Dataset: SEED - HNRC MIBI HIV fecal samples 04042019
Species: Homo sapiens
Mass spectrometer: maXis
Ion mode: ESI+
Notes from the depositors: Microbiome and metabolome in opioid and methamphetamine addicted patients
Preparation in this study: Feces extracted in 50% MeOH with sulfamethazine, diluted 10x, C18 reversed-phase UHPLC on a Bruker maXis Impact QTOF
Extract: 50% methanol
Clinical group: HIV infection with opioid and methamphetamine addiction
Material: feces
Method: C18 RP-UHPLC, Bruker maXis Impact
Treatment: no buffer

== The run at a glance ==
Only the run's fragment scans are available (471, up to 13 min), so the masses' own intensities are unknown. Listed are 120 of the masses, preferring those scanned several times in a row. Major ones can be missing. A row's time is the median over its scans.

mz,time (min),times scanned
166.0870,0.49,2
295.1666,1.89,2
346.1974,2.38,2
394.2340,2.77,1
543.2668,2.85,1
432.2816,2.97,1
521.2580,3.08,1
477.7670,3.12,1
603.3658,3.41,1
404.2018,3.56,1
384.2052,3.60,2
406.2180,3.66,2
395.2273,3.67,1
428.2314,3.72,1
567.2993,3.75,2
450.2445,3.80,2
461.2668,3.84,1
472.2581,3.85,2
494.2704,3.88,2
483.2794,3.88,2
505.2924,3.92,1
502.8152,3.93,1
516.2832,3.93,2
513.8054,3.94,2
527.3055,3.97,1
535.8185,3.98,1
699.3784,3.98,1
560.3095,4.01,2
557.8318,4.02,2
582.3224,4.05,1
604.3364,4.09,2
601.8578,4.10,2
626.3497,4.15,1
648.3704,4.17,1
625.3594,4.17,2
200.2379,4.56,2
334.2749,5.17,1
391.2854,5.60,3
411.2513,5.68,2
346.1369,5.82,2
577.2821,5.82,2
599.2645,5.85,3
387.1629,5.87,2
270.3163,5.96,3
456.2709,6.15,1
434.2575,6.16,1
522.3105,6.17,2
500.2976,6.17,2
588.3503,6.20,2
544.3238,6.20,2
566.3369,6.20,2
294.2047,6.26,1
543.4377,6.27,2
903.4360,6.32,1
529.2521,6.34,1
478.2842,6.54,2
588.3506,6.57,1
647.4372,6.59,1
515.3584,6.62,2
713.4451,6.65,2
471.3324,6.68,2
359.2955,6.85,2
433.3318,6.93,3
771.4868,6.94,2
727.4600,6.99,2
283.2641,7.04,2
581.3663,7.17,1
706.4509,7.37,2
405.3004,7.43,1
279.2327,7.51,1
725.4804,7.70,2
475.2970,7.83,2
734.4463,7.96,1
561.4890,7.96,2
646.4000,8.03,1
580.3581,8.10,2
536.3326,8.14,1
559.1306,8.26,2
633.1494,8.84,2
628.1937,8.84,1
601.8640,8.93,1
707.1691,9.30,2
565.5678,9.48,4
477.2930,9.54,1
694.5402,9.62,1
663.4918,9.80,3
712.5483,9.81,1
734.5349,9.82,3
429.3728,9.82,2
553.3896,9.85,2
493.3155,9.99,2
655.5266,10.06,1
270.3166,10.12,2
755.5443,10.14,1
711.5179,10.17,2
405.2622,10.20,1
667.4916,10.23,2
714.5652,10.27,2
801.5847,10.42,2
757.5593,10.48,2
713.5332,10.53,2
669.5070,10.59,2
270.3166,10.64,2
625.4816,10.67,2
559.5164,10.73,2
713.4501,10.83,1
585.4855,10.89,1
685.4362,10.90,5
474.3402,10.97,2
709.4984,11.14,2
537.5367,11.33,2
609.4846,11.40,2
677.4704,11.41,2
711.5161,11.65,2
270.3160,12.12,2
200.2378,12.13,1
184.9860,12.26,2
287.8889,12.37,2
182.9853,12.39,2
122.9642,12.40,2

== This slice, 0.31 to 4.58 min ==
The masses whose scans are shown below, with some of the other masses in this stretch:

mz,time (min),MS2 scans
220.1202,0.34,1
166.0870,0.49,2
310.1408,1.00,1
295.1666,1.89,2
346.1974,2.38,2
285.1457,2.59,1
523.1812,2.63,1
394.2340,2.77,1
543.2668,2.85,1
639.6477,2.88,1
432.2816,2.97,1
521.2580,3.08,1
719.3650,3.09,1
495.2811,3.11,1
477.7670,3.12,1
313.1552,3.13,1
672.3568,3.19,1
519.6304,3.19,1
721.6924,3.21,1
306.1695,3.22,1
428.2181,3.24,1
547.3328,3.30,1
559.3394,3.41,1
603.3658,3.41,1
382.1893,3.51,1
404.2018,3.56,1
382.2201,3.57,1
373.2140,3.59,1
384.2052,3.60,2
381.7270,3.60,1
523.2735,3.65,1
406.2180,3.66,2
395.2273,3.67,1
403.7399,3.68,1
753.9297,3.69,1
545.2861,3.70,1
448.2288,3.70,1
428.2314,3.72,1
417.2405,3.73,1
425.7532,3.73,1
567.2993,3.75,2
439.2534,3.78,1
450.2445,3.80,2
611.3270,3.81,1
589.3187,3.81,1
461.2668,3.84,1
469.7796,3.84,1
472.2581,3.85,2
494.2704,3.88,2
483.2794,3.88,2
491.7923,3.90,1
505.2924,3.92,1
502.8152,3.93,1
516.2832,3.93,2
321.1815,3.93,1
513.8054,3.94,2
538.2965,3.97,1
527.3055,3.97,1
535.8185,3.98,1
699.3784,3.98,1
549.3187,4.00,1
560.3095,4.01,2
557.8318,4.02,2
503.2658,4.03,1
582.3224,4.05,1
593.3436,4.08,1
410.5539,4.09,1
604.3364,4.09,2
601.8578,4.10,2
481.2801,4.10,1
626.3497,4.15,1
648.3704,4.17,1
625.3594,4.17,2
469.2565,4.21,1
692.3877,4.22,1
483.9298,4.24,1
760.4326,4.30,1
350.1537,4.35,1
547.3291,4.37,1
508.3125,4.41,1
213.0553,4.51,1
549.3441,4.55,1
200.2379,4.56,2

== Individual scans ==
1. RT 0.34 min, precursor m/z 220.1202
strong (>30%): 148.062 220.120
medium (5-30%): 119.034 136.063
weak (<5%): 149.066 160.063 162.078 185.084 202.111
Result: [M+H]+ of C10H13N5O, probably Zeatin, CC(=CCNc1nc[nH]c2ncnc1-2)CO. A better scan would help confirm this. Confidence 0.84.
Possible structures for C10H13N5O [M+H]+ (probability):
- Zeatin, CC(=CCNc1nc[nH]c2ncnc1-2)CO (0.84)
- something else (0.16)
Peak formulas, by exact mass:
- 136.063: C7H8N2O+•
- 148.062: C6H6N5+ (piece *CNc1nc[nH]c2ncnc1-2)
- 162.078: C7H8N5+
- 220.120: precursor

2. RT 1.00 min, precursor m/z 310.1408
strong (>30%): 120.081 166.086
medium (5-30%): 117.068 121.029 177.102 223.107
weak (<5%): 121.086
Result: Likely Ser-Gly-Phe, NC(CO)C(=O)NCC(=O)NC(Cc1ccccc1)C(=O)O or a close isomer (C14H19N3O5, [M+H]+). Confidence 0.75.
Peak formulas, by exact mass:
- 120.081: C8H10N+
- 121.029: C7H5O2+
- 177.102: C10H13N2O+
- 223.107: C11H15N2O3+

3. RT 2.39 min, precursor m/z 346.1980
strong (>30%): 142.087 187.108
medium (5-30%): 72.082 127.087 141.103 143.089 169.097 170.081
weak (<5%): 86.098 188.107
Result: [M+H]+ of C15H27N3O6; a weak lead is Asp-Val-Leu, CC(C)CC(NC(=O)C(NC(=O)C(N)CC(=O)O)C(C)C)C(=O)O or something close to it. Confidence 0.51. Likely class: Polypeptides.
Possible structures for C15H27N3O6 [M+H]+ (probability):
- Asp-Val-Leu, CC(C)CC(NC(=O)C(NC(=O)C(N)CC(=O)O)C(C)C)C(=O)O (0.18)
- Asp-Val-Ile, CCC(C)C(NC(=O)C(NC(=O)C(N)CC(=O)O)C(C)C)C(=O)O (0.08)
- something else (0.74)
Peak formulas, by exact mass:
- 72.082: C4H10N+
- 127.087: C6H11N2O+
- 141.103: C7H13N2O+
- 142.087: C7H12NO2+
- 169.097: C8H13N2O2+
- 170.081: C8H12NO3+
- 187.108: C8H15N2O3+
- 188.107: C12H14NO+

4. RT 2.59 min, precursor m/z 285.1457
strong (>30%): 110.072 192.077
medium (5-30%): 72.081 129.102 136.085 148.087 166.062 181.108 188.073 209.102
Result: Low-mass fragments fit 148.087 C8H10N3+, 110.072 C5H8N3+, 72.081 C4H10N+. Possible markers: 110.072 (histidine immonium).

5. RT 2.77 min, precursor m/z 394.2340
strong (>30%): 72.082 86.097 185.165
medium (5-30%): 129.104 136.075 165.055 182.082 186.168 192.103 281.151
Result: [M+H]+ of C20H31N3O5; a weak lead is Leu-Val-Tyr, CC(C)CC(N)C(=O)NC(C(=O)NC(Cc1ccc(O)cc1)C(=O)O)C(C)C or something close to it. Confidence 0.52.
Possible structures for C20H31N3O5 [M+H]+ (probability):
- Leu-Val-Tyr, CC(C)CC(N)C(=O)NC(C(=O)NC(Cc1ccc(O)cc1)C(=O)O)C(C)C (0.41)
- Ile-Val-Tyr, CCC(C)C(N)C(=O)NC(C(=O)NC(Cc1ccc(O)cc1)C(=O)O)C(C)C (0.12)
- something else (0.47)
Peak formulas, by exact mass:
- 72.082: C4H10N+
- 86.097: C5H12N+
- 129.104: C6H13N2O+
- 165.055: C9H9O3+
- 182.082: C9H12NO3+
- 185.165: C10H21N2O+
- 192.103: C11H14NO2+
- 281.151: C14H21N2O4+

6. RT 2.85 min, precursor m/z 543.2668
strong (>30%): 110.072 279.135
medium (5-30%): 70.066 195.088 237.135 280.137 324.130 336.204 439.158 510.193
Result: Low-mass fragments fit 110.072 C5H8N3+, 70.066 C4H8N+. Possible markers: 110.072 (histidine immonium), 70.066 (proline immonium).

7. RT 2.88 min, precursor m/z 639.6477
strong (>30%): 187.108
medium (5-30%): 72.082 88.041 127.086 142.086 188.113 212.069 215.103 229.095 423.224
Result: No confident match or formula.

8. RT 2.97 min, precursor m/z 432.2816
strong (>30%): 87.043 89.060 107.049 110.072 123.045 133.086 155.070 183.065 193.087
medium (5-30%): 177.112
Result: Composition C18H42NO10+; not identified further. A better scan would help confirm this. Confidence 0.95.
Peak formulas, by exact mass:
- 89.060: C4H9O2+
- 107.049: C7H7O+
- 123.045: C7H7O2+
- 133.086: C6H13O3+
- 155.070: C8H11O3+
- 177.112: C8H17O4+
- 193.087: C11H13O3+

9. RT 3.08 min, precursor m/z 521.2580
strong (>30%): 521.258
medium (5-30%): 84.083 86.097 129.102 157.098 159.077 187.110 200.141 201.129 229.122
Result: Low-mass fragments fit 159.077 C6H11N2O3+, 157.098 C7H13N2O2+, 129.102 C6H13N2O+, 86.097 C5H12N+. Possible markers: 86.097 (leucine or isoleucine immonium).

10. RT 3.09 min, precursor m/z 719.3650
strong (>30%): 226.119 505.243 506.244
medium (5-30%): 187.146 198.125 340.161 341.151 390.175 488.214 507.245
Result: Unknown.

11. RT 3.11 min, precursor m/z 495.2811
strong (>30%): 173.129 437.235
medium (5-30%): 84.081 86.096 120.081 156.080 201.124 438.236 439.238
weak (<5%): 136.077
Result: Low-mass fragments fit 173.129 C8H17N2O2+, 120.081 C8H10N+, 86.096 C5H12N+, 84.081 C5H10N+. Possible markers: 86.096 (leucine or isoleucine immonium).

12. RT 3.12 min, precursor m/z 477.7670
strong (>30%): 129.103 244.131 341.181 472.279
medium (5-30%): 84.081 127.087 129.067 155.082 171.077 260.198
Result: Low-mass fragments fit 171.077 C7H11N2O3+, 155.082 C7H11N2O2+, 129.103 C6H13N2O+, 129.067 C5H9N2O2+, 127.087 C6H11N2O+, 84.081 C5H10N+. Possible markers: 84.081 (lysine or pipecolate immonium).

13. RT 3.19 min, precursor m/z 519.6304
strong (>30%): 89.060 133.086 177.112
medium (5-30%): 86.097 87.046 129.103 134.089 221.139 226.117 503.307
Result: Low-mass fragments fit 133.086 C6H13O3+, 89.060 C4H9O2+, 86.097 C5H12N+. Possible markers: 133.086 (polyethylene glycol unit), 89.060 (polyethylene glycol unit).

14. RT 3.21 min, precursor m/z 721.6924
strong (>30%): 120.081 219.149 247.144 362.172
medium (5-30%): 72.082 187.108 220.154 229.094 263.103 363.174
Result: Low-mass fragments fit 120.081 C8H10N+. Possible markers: 120.081 (phenylalanine immonium).

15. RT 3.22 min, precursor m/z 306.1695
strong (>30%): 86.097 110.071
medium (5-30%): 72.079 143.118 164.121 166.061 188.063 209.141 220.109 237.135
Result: Low-mass fragments fit 143.118 C7H15N2O+, 110.071 C5H8N3+. Possible markers: 110.071 (histidine immonium).

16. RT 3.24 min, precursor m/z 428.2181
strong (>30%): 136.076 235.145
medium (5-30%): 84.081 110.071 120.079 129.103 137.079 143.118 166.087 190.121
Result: Likely formula C23H29N3O5 ([M+H]+, ion C23H30N3O5+). Confidence 0.88.
Possible structures for C23H29N3O5 [M+H]+ (probability):
- Tyr-Val-Phe, CC(C)C(NC(=O)C(N)Cc1ccc(O)cc1)C(=O)NC(Cc1ccccc1)C(=O)O (0.47)
- Val-Tyr-Phe, CC(C)C(N)C(=O)NC(Cc1ccc(O)cc1)C(=O)NC(Cc1ccccc1)C(=O)O (0.07)
- Tyr-Phe-Val, CC(C)C(NC(=O)C(Cc1ccccc1)NC(=O)C(N)Cc1ccc(O)cc1)C(=O)O (0.04)
- something else (0.42)
Peak formulas, by exact mass:
- 84.081: C5H10N+
- 110.071: C5H8N3+
- 129.103: C6H13N2O+
- 136.076: C8H10NO+
- 143.118: C7H15N2O+
- 166.087: C9H12NO2+
- 235.145: C13H19N2O2+

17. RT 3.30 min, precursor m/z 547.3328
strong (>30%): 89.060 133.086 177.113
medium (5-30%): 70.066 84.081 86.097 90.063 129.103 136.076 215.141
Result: Low-mass fragments fit 136.076 C8H10NO+, 133.086 C6H13O3+, 129.103 C6H13N2O+, 89.060 C4H9O2+, 86.097 C5H12N+, 84.081 C5H10N+, 70.066 C4H8N+. Possible markers: 133.086 (polyethylene glycol unit), 89.060 (polyethylene glycol unit), 86.097 (leucine or isoleucine immonium).

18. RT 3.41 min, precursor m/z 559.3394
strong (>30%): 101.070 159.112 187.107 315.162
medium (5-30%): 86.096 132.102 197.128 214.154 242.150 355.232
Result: Unknown.

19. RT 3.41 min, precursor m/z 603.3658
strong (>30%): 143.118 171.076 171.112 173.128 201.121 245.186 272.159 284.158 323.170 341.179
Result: Low-mass fragments fit 171.076 C7H11N2O3+, 143.118 C7H15N2O+.

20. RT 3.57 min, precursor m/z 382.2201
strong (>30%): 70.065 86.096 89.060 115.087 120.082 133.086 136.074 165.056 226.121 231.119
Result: Low-mass fragments fit 133.086 C6H13O3+, 115.087 C5H11N2O+, 89.060 C4H9O2+, 70.065 C4H8N+. Possible markers: 133.086 (polyethylene glycol unit), 89.060 (polyethylene glycol unit), 70.065 (proline immonium).

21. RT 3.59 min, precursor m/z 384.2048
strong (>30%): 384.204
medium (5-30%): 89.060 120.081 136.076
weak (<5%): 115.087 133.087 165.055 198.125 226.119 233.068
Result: Ion formula probably C23H27N3NaO+. A better scan would help confirm this.

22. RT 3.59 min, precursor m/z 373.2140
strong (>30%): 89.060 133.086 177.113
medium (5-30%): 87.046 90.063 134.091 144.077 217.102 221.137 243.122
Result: Reads as magnesium adduct ion (MgC17H35NO4S+). Confidence 0.54.

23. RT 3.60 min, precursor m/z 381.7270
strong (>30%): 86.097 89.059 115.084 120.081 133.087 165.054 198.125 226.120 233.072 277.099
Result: Low-mass fragments fit 120.081 C8H10N+, 86.097 C5H12N+. Possible markers: 120.081 (phenylalanine immonium), 86.097 (leucine or isoleucine immonium).

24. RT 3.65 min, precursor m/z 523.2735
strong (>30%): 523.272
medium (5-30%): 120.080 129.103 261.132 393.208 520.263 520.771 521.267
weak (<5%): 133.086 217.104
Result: Low-mass fragments fit 129.103 C6H13N2O+.

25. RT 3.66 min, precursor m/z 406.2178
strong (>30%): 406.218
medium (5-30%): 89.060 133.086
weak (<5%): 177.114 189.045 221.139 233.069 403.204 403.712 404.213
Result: Low-mass fragments fit 133.086 C6H13O3+, 89.060 C4H9O2+. Possible markers: 133.086 (polyethylene glycol unit), 89.060 (polyethylene glycol unit).

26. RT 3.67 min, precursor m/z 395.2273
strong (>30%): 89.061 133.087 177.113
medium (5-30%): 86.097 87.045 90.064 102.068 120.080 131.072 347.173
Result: Reads as magnesium adduct ion (MgC18H33N3O5+). Confidence 0.52.

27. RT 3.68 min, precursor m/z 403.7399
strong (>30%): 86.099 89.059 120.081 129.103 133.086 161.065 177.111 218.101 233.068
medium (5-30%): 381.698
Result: Low-mass fragments fit 133.086 C6H13O3+, 129.103 C6H13N2O+, 120.081 C8H10N+. Possible markers: 133.086 (polyethylene glycol unit), 120.081 (phenylalanine immonium).

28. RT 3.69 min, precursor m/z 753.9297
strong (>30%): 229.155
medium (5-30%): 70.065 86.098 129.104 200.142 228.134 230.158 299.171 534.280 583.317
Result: Low-mass fragments fit 70.065 C4H8N+.

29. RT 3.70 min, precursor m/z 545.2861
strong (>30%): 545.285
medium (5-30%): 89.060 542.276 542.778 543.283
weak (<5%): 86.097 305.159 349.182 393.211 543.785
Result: Low-mass fragments fit 89.060 C4H9O2+, 86.097 C5H12N+. Possible markers: 89.060 (polyethylene glycol unit).

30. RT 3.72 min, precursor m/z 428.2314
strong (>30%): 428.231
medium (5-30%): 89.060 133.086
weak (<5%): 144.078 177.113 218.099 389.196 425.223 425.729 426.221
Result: Low-mass fragments fit 133.086 C6H13O3+, 89.060 C4H9O2+. Possible markers: 133.086 (polyethylene glycol unit), 89.060 (polyethylene glycol unit).

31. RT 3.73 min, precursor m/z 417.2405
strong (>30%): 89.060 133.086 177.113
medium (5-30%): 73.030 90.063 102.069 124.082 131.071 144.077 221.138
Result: Reads as magnesium adduct ion (MgC13H37N4O9+). Confidence 0.59.

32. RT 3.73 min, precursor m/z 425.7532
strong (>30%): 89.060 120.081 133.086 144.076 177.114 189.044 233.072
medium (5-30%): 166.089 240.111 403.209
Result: Low-mass fragments fit 133.086 C6H13O3+, 120.081 C8H10N+, 89.060 C4H9O2+. Possible markers: 133.086 (polyethylene glycol unit), 120.081 (phenylalanine immonium), 89.060 (polyethylene glycol unit).

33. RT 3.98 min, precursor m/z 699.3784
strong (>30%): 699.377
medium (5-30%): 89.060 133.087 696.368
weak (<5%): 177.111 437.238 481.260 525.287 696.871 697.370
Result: Low-mass fragments fit 133.087 C6H13O3+, 89.060 C4H9O2+. Possible markers: 133.087 (polyethylene glycol unit), 89.060 (polyethylene glycol unit).

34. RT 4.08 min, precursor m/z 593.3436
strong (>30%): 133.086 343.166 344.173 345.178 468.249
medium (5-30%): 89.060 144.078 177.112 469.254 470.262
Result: Low-mass fragments fit 133.086 C6H13O3+, 89.060 C4H9O2+. Possible markers: 133.086 (polyethylene glycol unit), 89.060 (polyethylene glycol unit).

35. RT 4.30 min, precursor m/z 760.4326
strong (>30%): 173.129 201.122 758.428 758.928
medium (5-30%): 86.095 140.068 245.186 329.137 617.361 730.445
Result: Low-mass fragments fit 173.129 C8H17N2O2+.

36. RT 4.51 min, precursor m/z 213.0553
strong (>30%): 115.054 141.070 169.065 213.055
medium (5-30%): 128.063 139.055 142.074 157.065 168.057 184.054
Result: [M+H]+ of C13H8O3, probably urolithin B, O=c1oc2cc(O)ccc2c2ccccc12. Confidence 0.84. Likely class: Coumarins and derivatives.
Possible structures for C13H8O3 [M+H]+ (probability):
- urolithin B, O=c1oc2cc(O)ccc2c2ccccc12 (0.84)
- 4-hydroxybenzo[c]chromen-6-one, O=c1oc2c(O)cccc2c2ccccc12 (0.04)
- something else (0.12)
Peak formulas, by exact mass:
- 115.054: C9H7+
- 128.063: C10H8+•
- 139.055: C11H7+
- 141.070: C11H9+
- 157.065: C11H9O+
- 168.057: C12H8O+•
- 169.065: C12H9O+
- 213.055: precursor

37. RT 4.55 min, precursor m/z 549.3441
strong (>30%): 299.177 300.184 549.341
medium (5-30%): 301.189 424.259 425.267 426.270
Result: Likely formula C32H44N4O4 ([M+H]+, ion C32H45N4O4+). Confidence 0.85. Likely class: Tetrapyrroles and derivatives. A better scan would help confirm this.
Peak formulas, by exact mass:
- 299.177: C18H23N2O2+
- 300.184: C18H24N2O2+•
- 424.259: C25H34N3O3+
- 425.267: C25H35N3O3+•
- 549.341: precursor

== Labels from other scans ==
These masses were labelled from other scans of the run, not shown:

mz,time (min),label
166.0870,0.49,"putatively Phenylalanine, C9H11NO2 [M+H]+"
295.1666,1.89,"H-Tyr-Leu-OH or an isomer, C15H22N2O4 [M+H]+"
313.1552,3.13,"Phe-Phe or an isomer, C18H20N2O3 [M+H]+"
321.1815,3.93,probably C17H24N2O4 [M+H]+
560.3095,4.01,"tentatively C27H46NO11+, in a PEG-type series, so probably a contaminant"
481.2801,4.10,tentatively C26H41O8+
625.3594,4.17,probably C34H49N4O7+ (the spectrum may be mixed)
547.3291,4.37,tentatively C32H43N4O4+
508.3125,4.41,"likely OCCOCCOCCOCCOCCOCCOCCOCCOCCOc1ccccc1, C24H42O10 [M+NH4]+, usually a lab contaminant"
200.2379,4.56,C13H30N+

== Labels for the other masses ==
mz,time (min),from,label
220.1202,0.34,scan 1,"likely Zeatin, C10H13N5O [M+H]+"
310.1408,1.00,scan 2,"likely Ser-Gly-Phe or an isomer, C14H19N3O5 [M+H]+"
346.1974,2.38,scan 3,"tentatively Asp-Val-Leu or an isomer, C15H27N3O6 [M+H]+"
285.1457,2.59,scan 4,unlabelled
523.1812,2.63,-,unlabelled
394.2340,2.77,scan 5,"tentatively Leu-Val-Tyr or an isomer, C20H31N3O5 [M+H]+"
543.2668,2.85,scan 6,unlabelled
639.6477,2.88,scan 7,unlabelled
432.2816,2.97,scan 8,probably C18H42NO10+
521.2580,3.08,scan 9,unlabelled
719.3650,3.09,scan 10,unlabelled
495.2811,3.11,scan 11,unlabelled
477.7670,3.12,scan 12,unlabelled
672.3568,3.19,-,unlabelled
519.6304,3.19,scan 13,unlabelled
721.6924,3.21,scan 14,unlabelled
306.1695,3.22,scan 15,unlabelled
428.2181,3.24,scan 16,probably C23H29N3O5 [M+H]+
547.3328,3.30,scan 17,unlabelled
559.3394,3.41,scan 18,unlabelled
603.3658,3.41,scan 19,unlabelled
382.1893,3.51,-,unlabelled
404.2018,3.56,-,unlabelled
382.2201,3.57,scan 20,unlabelled
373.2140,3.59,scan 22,"probably a magnesium adduct ion, in a PEG-type series, so probably a contaminant"
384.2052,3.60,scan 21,tentatively C23H27N3NaO+
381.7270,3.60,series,"likely an ethoxylated polymer, in a series 44.026 Da apart in neutral mass"
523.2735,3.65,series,"likely an ethoxylated polymer, in a series 44.026 Da apart in neutral mass"
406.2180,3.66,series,"likely an ethoxylated polymer, in a series 44.026 Da apart in neutral mass"
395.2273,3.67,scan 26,"probably a magnesium adduct ion, in a PEG-type series, so probably a contaminant"
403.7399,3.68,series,"likely an ethoxylated polymer, in a series 44.026 Da apart in neutral mass"
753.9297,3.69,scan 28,unlabelled
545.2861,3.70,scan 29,unlabelled
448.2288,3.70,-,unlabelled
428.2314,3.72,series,"likely an ethoxylated polymer, in a series 44.026 Da apart in neutral mass"
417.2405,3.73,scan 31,"probably a magnesium adduct ion, in a PEG-type series, so probably a contaminant"
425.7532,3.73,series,"likely an ethoxylated polymer, in a series 44.026 Da apart in neutral mass"
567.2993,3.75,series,"likely an ethoxylated polymer, in a series 44.026 Da apart in neutral mass"
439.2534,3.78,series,"likely an ethoxylated polymer, in a series 44.026 Da apart in neutral mass"
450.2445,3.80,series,"likely an ethoxylated polymer, in a series 44.026 Da apart in neutral mass"
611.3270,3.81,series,"likely an ethoxylated polymer, in a series 44.026 Da apart in neutral mass"
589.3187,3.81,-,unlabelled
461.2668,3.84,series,"likely an ethoxylated polymer, in a series 44.026 Da apart in neutral mass"
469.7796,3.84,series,"likely an ethoxylated polymer, in a series 44.026 Da apart in neutral mass"
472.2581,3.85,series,"likely an ethoxylated polymer, in a series 44.026 Da apart in neutral mass"
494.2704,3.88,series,"likely an ethoxylated polymer, in a series 44.026 Da apart in neutral mass"
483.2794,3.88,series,"likely an ethoxylated polymer, in a series 44.026 Da apart in neutral mass"
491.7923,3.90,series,"likely an ethoxylated polymer, in a series 44.026 Da apart in neutral mass"
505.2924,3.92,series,"likely an ethoxylated polymer, in a series 44.026 Da apart in neutral mass"
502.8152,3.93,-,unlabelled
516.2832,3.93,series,"likely an ethoxylated polymer, in a series 44.026 Da apart in neutral mass"
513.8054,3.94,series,"likely an ethoxylated polymer, in a series 44.026 Da apart in neutral mass"
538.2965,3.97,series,"likely an ethoxylated polymer, in a series 44.026 Da apart in neutral mass"
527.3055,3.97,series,"likely an ethoxylated polymer, in a series 44.026 Da apart in neutral mass"
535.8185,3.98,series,"likely an ethoxylated polymer, in a series 44.026 Da apart in neutral mass"
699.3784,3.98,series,"likely an ethoxylated polymer, in a series 44.026 Da apart in neutral mass"
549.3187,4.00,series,"likely an ethoxylated polymer, in a series 44.026 Da apart in neutral mass"
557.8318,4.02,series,"likely an ethoxylated polymer, in a series 44.026 Da apart in neutral mass"
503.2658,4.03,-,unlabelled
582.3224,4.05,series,"likely an ethoxylated polymer, in a series 44.026 Da apart in neutral mass"
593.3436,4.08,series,"likely an ethoxylated polymer, in a series 44.026 Da apart in neutral mass"
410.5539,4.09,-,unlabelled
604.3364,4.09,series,"likely an ethoxylated polymer, in a series 44.026 Da apart in neutral mass"
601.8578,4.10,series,"likely an ethoxylated polymer, in a series 44.026 Da apart in neutral mass"
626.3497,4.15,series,"likely an ethoxylated polymer, in a series 44.026 Da apart in neutral mass"
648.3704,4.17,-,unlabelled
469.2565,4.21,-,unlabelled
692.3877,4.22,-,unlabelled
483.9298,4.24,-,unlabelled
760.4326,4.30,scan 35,unlabelled
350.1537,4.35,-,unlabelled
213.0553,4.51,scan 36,"likely urolithin B, C13H8O3 [M+H]+"
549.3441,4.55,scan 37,probably C32H44N4O4 [M+H]+